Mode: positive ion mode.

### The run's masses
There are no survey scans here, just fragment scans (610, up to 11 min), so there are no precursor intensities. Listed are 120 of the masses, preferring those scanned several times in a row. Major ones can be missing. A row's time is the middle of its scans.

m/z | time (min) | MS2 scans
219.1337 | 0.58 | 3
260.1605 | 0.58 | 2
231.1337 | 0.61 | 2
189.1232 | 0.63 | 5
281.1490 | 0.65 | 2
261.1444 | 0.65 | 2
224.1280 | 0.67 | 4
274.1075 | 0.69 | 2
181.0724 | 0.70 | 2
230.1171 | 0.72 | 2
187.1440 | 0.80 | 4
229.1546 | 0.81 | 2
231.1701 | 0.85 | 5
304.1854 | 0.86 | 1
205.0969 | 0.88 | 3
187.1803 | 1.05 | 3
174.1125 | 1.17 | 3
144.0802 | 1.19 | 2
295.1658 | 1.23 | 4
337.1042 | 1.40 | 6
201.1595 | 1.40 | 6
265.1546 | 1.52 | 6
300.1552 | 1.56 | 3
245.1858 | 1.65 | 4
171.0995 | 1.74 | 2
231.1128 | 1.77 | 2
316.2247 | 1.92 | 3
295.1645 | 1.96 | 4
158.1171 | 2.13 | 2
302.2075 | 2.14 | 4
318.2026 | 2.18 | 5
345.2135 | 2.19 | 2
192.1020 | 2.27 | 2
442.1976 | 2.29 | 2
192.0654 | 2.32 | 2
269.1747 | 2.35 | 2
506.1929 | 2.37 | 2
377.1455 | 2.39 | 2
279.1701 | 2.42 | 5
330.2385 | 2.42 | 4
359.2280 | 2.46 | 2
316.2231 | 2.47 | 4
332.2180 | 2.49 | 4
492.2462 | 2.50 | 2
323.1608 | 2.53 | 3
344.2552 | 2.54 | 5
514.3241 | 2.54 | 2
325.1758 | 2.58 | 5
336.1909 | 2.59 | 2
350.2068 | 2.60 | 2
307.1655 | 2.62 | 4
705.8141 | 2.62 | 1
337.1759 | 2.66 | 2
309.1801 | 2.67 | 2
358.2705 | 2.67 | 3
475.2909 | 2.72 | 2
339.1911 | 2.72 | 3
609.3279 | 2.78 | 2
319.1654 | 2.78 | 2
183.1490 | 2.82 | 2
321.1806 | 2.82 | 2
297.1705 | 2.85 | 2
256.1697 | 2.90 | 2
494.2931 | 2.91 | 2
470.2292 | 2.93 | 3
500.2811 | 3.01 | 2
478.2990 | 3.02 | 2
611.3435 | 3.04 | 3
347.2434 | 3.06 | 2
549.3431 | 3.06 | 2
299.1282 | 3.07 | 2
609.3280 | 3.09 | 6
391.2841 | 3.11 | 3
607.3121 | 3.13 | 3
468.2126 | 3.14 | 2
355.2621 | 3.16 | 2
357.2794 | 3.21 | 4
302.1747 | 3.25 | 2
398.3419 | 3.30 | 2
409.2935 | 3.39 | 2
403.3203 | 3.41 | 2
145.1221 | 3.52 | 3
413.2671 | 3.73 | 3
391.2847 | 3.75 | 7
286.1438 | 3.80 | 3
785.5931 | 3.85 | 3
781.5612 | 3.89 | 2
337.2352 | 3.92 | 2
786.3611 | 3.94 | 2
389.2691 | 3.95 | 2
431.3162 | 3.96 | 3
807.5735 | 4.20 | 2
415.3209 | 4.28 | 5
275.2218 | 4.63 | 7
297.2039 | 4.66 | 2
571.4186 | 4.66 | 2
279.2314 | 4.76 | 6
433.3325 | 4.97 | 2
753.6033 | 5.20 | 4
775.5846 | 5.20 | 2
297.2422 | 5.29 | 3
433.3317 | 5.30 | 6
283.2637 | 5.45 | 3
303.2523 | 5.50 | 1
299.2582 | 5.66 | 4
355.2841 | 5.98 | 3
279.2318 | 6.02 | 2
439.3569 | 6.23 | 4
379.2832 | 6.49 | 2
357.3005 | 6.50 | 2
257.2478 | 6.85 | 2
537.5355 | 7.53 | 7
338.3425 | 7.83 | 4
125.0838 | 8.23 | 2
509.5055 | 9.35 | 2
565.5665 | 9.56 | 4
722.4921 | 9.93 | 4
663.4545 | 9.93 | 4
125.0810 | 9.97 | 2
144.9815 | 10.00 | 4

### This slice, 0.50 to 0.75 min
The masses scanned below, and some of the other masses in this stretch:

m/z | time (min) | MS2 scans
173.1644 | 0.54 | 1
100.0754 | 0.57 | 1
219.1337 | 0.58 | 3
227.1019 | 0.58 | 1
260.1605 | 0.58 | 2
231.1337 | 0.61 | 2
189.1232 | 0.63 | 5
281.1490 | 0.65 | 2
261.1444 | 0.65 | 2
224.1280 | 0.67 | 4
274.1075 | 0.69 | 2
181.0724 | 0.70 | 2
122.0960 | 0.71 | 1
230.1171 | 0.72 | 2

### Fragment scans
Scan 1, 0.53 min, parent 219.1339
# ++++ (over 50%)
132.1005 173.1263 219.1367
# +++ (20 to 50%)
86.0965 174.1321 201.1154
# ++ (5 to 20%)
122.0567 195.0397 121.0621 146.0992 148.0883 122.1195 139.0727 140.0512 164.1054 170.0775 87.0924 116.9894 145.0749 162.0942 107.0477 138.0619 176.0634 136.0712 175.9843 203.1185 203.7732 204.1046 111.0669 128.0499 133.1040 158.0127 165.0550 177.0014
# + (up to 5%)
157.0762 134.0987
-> By mass alone: 87.0924 C4H11N2+, 86.0965 C5H12N+.

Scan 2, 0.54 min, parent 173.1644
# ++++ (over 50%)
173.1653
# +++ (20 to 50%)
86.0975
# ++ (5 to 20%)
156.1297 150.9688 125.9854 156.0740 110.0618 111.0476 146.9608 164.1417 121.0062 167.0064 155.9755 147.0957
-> Ion formula C9H21N2O+; adduct and structure open. This scan alone may not settle the call.

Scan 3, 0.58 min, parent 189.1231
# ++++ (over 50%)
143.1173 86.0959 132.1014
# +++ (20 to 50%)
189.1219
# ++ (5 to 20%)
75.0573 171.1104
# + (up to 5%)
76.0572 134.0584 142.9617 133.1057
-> Likely formula C8H16N2O3 ([M+H]+, ion C8H17N2O3+). (p = 0.95). Likely class: Carboxylic acids and derivatives.
Peak assignments: 86.0959 C5H12N+; 132.1014 C6H14NO2+ loss of C2H3NO; 143.1173 C7H15N2O+ loss of CH2O2; 189.1219 precursor
Possible structures for C8H16N2O3 [M+H]+ (probability): Gly-Ile, CCC(C)C(NC(=O)CN)C(=O)O 15%; Gly-Leu, CC(C)CC(NC(=O)CN)C(=O)O 12%; something else 73%

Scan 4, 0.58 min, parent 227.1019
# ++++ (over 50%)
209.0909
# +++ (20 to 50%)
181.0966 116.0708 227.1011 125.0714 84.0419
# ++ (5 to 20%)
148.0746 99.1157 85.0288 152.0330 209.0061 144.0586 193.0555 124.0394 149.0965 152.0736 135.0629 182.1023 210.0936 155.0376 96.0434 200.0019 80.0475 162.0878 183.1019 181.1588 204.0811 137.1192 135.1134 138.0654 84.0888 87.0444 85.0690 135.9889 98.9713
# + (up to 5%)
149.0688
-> Likely formula C10H14N2O4 ([M+H]+, ion C10H15N2O4+). (p = 0.77).
Peak assignments: 85.0288 C4H5O2+; 87.0444 C4H7O2+; 96.0434 C5H6NO+; 99.1157 C7H15+; 116.0708 C5H10NO2+; 124.0394 C6H6NO2+; 125.0714 C6H9N2O+; 148.0746 C9H10NO+ loss of CH5NO3; 152.0330 C7H6NO3+ loss of C3H9NO; 181.0966 C9H13N2O2+ loss of CH2O2; 209.0909 C10H13N2O3+ loss of H2O; 227.1011 precursor

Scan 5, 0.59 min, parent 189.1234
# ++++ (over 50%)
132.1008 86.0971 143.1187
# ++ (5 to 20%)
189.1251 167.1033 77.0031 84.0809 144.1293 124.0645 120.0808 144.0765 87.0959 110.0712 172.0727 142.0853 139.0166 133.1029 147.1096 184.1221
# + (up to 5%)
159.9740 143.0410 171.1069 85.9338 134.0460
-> Likely formula C8H16N2O3 ([M+H]+, ion C8H17N2O3+). (p = 0.93).
Peak assignments: 84.0809 C5H10N+; 86.0971 C5H12N+; 132.1008 C6H14NO2+ loss of C2H3NO; 142.0853 C7H12NO2+ loss of CH5NO; 143.1187 C7H15N2O+ loss of CH2O2; 189.1251 precursor
Possible structures for C8H16N2O3 [M+H]+ (probability): Gly-Ile, CCC(C)C(NC(=O)CN)C(=O)O 15%; Gly-Leu, CC(C)CC(NC(=O)CN)C(=O)O 12%; something else 73%

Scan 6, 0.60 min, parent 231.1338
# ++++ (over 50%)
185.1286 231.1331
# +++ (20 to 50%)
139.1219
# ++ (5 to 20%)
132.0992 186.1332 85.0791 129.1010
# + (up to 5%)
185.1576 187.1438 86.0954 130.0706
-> Likely formula C10H18N2O4 ([M+H]+, ion C10H19N2O4+). (p = 0.92). Likely class: Carboxylic acids and derivatives.
Peak assignments: 129.1010 C6H13N2O+; 139.1219 C8H15N2+ loss of C2H4O4; 185.1286 C9H17N2O2+ loss of CH2O2; 231.1331 precursor
Possible structures for C10H18N2O4 [M+H]+ (probability): CC(C)C(NN1CCCC1C(=O)O)C(=O)O 10%; something else 90%

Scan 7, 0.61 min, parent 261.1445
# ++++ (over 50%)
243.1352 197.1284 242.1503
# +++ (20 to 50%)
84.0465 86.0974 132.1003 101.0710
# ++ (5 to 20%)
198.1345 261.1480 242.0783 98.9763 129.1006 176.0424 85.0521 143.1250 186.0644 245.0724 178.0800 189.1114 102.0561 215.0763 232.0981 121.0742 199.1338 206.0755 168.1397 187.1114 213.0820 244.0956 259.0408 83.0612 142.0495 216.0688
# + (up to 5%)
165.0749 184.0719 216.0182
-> Likely formula C11H20N2O5 ([M+H]+, ion C11H21N2O5+). (p = 0.92). Likely class: Carboxylic acids and derivatives. This scan alone may not settle the call.
Peak assignments: 83.0612 C4H7N2+; 86.0974 C5H12N+; 101.0710 C4H9N2O+; 142.0495 C6H8NO3+; 165.0749 C6H13O5+ loss of C5H8N2; 189.1114 C9H17O4+ loss of C2H4N2O; 197.1284 C10H17N2O2+ loss of CH2O2 + H2O; 243.1352 C11H19N2O4+ loss of H2O
Possible structures for C11H20N2O5 [M+H]+ (probability): Glu-Leu, CC(C)CC(NC(=O)C(N)CCC(=O)O)C(=O)O 49%; glutamylisoleucine, CCC(C)C(NC(=O)C(N)CCC(=O)O)C(=O)O 5%; something else 46%

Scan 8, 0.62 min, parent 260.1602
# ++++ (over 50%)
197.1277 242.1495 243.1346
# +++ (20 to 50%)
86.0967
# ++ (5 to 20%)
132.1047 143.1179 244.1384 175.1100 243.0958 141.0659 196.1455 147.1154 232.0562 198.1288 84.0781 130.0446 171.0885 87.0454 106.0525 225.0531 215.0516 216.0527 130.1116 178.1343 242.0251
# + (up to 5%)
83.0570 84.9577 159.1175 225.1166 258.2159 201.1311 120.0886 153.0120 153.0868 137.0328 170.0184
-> Likely formula C11H21N3O4 ([M+H]+, ion C11H22N3O4+). (p = 0.93). Likely class: Carboxylic acids and derivatives.
Peak assignments: 86.0967 C5H12N+; 141.0659 C6H9N2O2+; 143.1179 C7H15N2O+; 153.0868 C4H13N2O4+; 175.1100 C10H13N3+•; 178.1343 C10H16N3+; 196.1455 C10H18N3O+ loss of CH2O2 + H2O; 197.1277 C10H17N2O2+ loss of CH5NO2; 242.1495 C11H20N3O3+ loss of H2O; 243.1346 C11H19N2O4+ loss of NH3

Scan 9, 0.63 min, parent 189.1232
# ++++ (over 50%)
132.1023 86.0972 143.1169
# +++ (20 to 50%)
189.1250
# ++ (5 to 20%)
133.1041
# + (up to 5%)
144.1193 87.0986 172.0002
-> Likely formula C8H16N2O3 ([M+H]+, ion C8H17N2O3+). (p = 0.95).
Peak assignments: 86.0972 C5H12N+; 132.1023 C6H14NO2+ loss of C2H3NO; 143.1169 C7H15N2O+ loss of CH2O2; 189.1250 precursor
Possible structures for C8H16N2O3 [M+H]+ (probability): Gly-Ile, CCC(C)C(NC(=O)CN)C(=O)O 15%; Gly-Leu, CC(C)CC(NC(=O)CN)C(=O)O 12%; something else 73%

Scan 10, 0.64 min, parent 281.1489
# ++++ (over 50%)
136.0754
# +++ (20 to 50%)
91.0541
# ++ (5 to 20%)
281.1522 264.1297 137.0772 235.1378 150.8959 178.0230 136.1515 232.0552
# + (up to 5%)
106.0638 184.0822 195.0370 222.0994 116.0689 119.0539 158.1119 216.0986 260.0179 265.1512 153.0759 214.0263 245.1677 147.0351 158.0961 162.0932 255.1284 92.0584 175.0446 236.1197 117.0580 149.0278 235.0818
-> [M+H]+ of C14H20N2O4; a weak lead is Tyrosyl-Valine, CC(C)C(NC(=O)C(N)Cc1ccc(O)cc1)C(=O)O or something close to it. (p = 0.58). Likely class: Carboxylic acids and derivatives.
Peak assignments: 91.0541 C7H7+; 136.0754 C8H10NO+; 281.1522 precursor
Possible structures for C14H20N2O4 [M+H]+ (probability): Tyrosyl-Valine, CC(C)C(NC(=O)C(N)Cc1ccc(O)cc1)C(=O)O 39%; something else 61%

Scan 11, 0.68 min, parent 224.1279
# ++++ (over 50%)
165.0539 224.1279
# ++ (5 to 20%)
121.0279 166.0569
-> Likely formula C12H18NO3 ([M]+, ion C12H18NO3+). (p = 0.78).
Peak assignments: 121.0279 C7H5O2+; 165.0539 C9H9O3+ loss of C3H9N; 224.1279 precursor
Possible structures for C12H18NO3 [M]+ (probability): 4-Hydroxybenzoylcholine, C[N+](C)(C)CCOC(=O)c1ccc(O)cc1 32%; something else 68%

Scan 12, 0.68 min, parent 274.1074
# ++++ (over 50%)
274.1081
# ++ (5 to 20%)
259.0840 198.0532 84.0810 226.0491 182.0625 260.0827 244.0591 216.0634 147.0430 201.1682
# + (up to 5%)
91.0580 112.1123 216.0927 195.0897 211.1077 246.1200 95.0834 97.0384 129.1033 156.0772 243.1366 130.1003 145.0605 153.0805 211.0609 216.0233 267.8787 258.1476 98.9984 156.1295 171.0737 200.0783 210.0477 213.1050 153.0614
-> Likely formula C15H15NO4 ([M+H]+, ion C15H16NO4+).

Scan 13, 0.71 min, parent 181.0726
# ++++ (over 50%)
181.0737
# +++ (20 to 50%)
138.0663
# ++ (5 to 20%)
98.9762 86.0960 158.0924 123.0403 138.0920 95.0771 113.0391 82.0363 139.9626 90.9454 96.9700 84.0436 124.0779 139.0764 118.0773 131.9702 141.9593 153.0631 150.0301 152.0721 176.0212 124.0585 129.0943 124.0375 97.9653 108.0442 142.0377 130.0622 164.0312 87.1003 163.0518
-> Precursor loses CH5N to 150.0301, HNCO to 138.0663. By mass alone: 113.0391 C9H5+, 86.0960 C5H12N+, 84.0436 C4H6NO+.

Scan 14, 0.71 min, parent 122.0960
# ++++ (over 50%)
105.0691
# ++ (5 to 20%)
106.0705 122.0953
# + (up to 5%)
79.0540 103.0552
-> Ion formula C8H12N+; adduct and structure open. (p = 1.00). Likely class: Benzene and substituted derivatives.
Peak assignments: 79.0540 C6H7+ loss of C2H5N; 105.0691 C8H9+ loss of NH3; 122.0953 precursor

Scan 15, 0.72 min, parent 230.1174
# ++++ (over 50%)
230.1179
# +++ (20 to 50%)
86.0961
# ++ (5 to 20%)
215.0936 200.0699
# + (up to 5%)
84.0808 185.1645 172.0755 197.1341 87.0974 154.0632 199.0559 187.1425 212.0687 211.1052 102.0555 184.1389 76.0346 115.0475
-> Likely formula C14H15NO2 ([M+H]+, ion C14H16NO2+).

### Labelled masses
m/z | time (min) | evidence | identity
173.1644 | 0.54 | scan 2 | probably C9H21N2O+
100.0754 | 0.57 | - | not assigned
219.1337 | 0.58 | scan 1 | not assigned
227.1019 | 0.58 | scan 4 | probably C10H14N2O4 [M+H]+
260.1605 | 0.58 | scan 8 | probably C11H21N3O4 [M+H]+
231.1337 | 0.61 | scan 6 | probably C10H18N2O4 [M+H]+
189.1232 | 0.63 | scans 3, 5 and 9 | probably C8H16N2O3 [M+H]+
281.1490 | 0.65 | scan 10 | tentatively Tyrosyl-Valine or an isomer, C14H20N2O4 [M+H]+
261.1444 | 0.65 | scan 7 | probably C11H20N2O5 [M+H]+
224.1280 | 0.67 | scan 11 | probably C12H18NO3 [M]+
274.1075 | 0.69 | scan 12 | probably C15H15NO4 [M+H]+
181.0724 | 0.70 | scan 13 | not assigned
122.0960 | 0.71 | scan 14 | C8H12N+
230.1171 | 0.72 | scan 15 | probably C14H15NO2 [M+H]+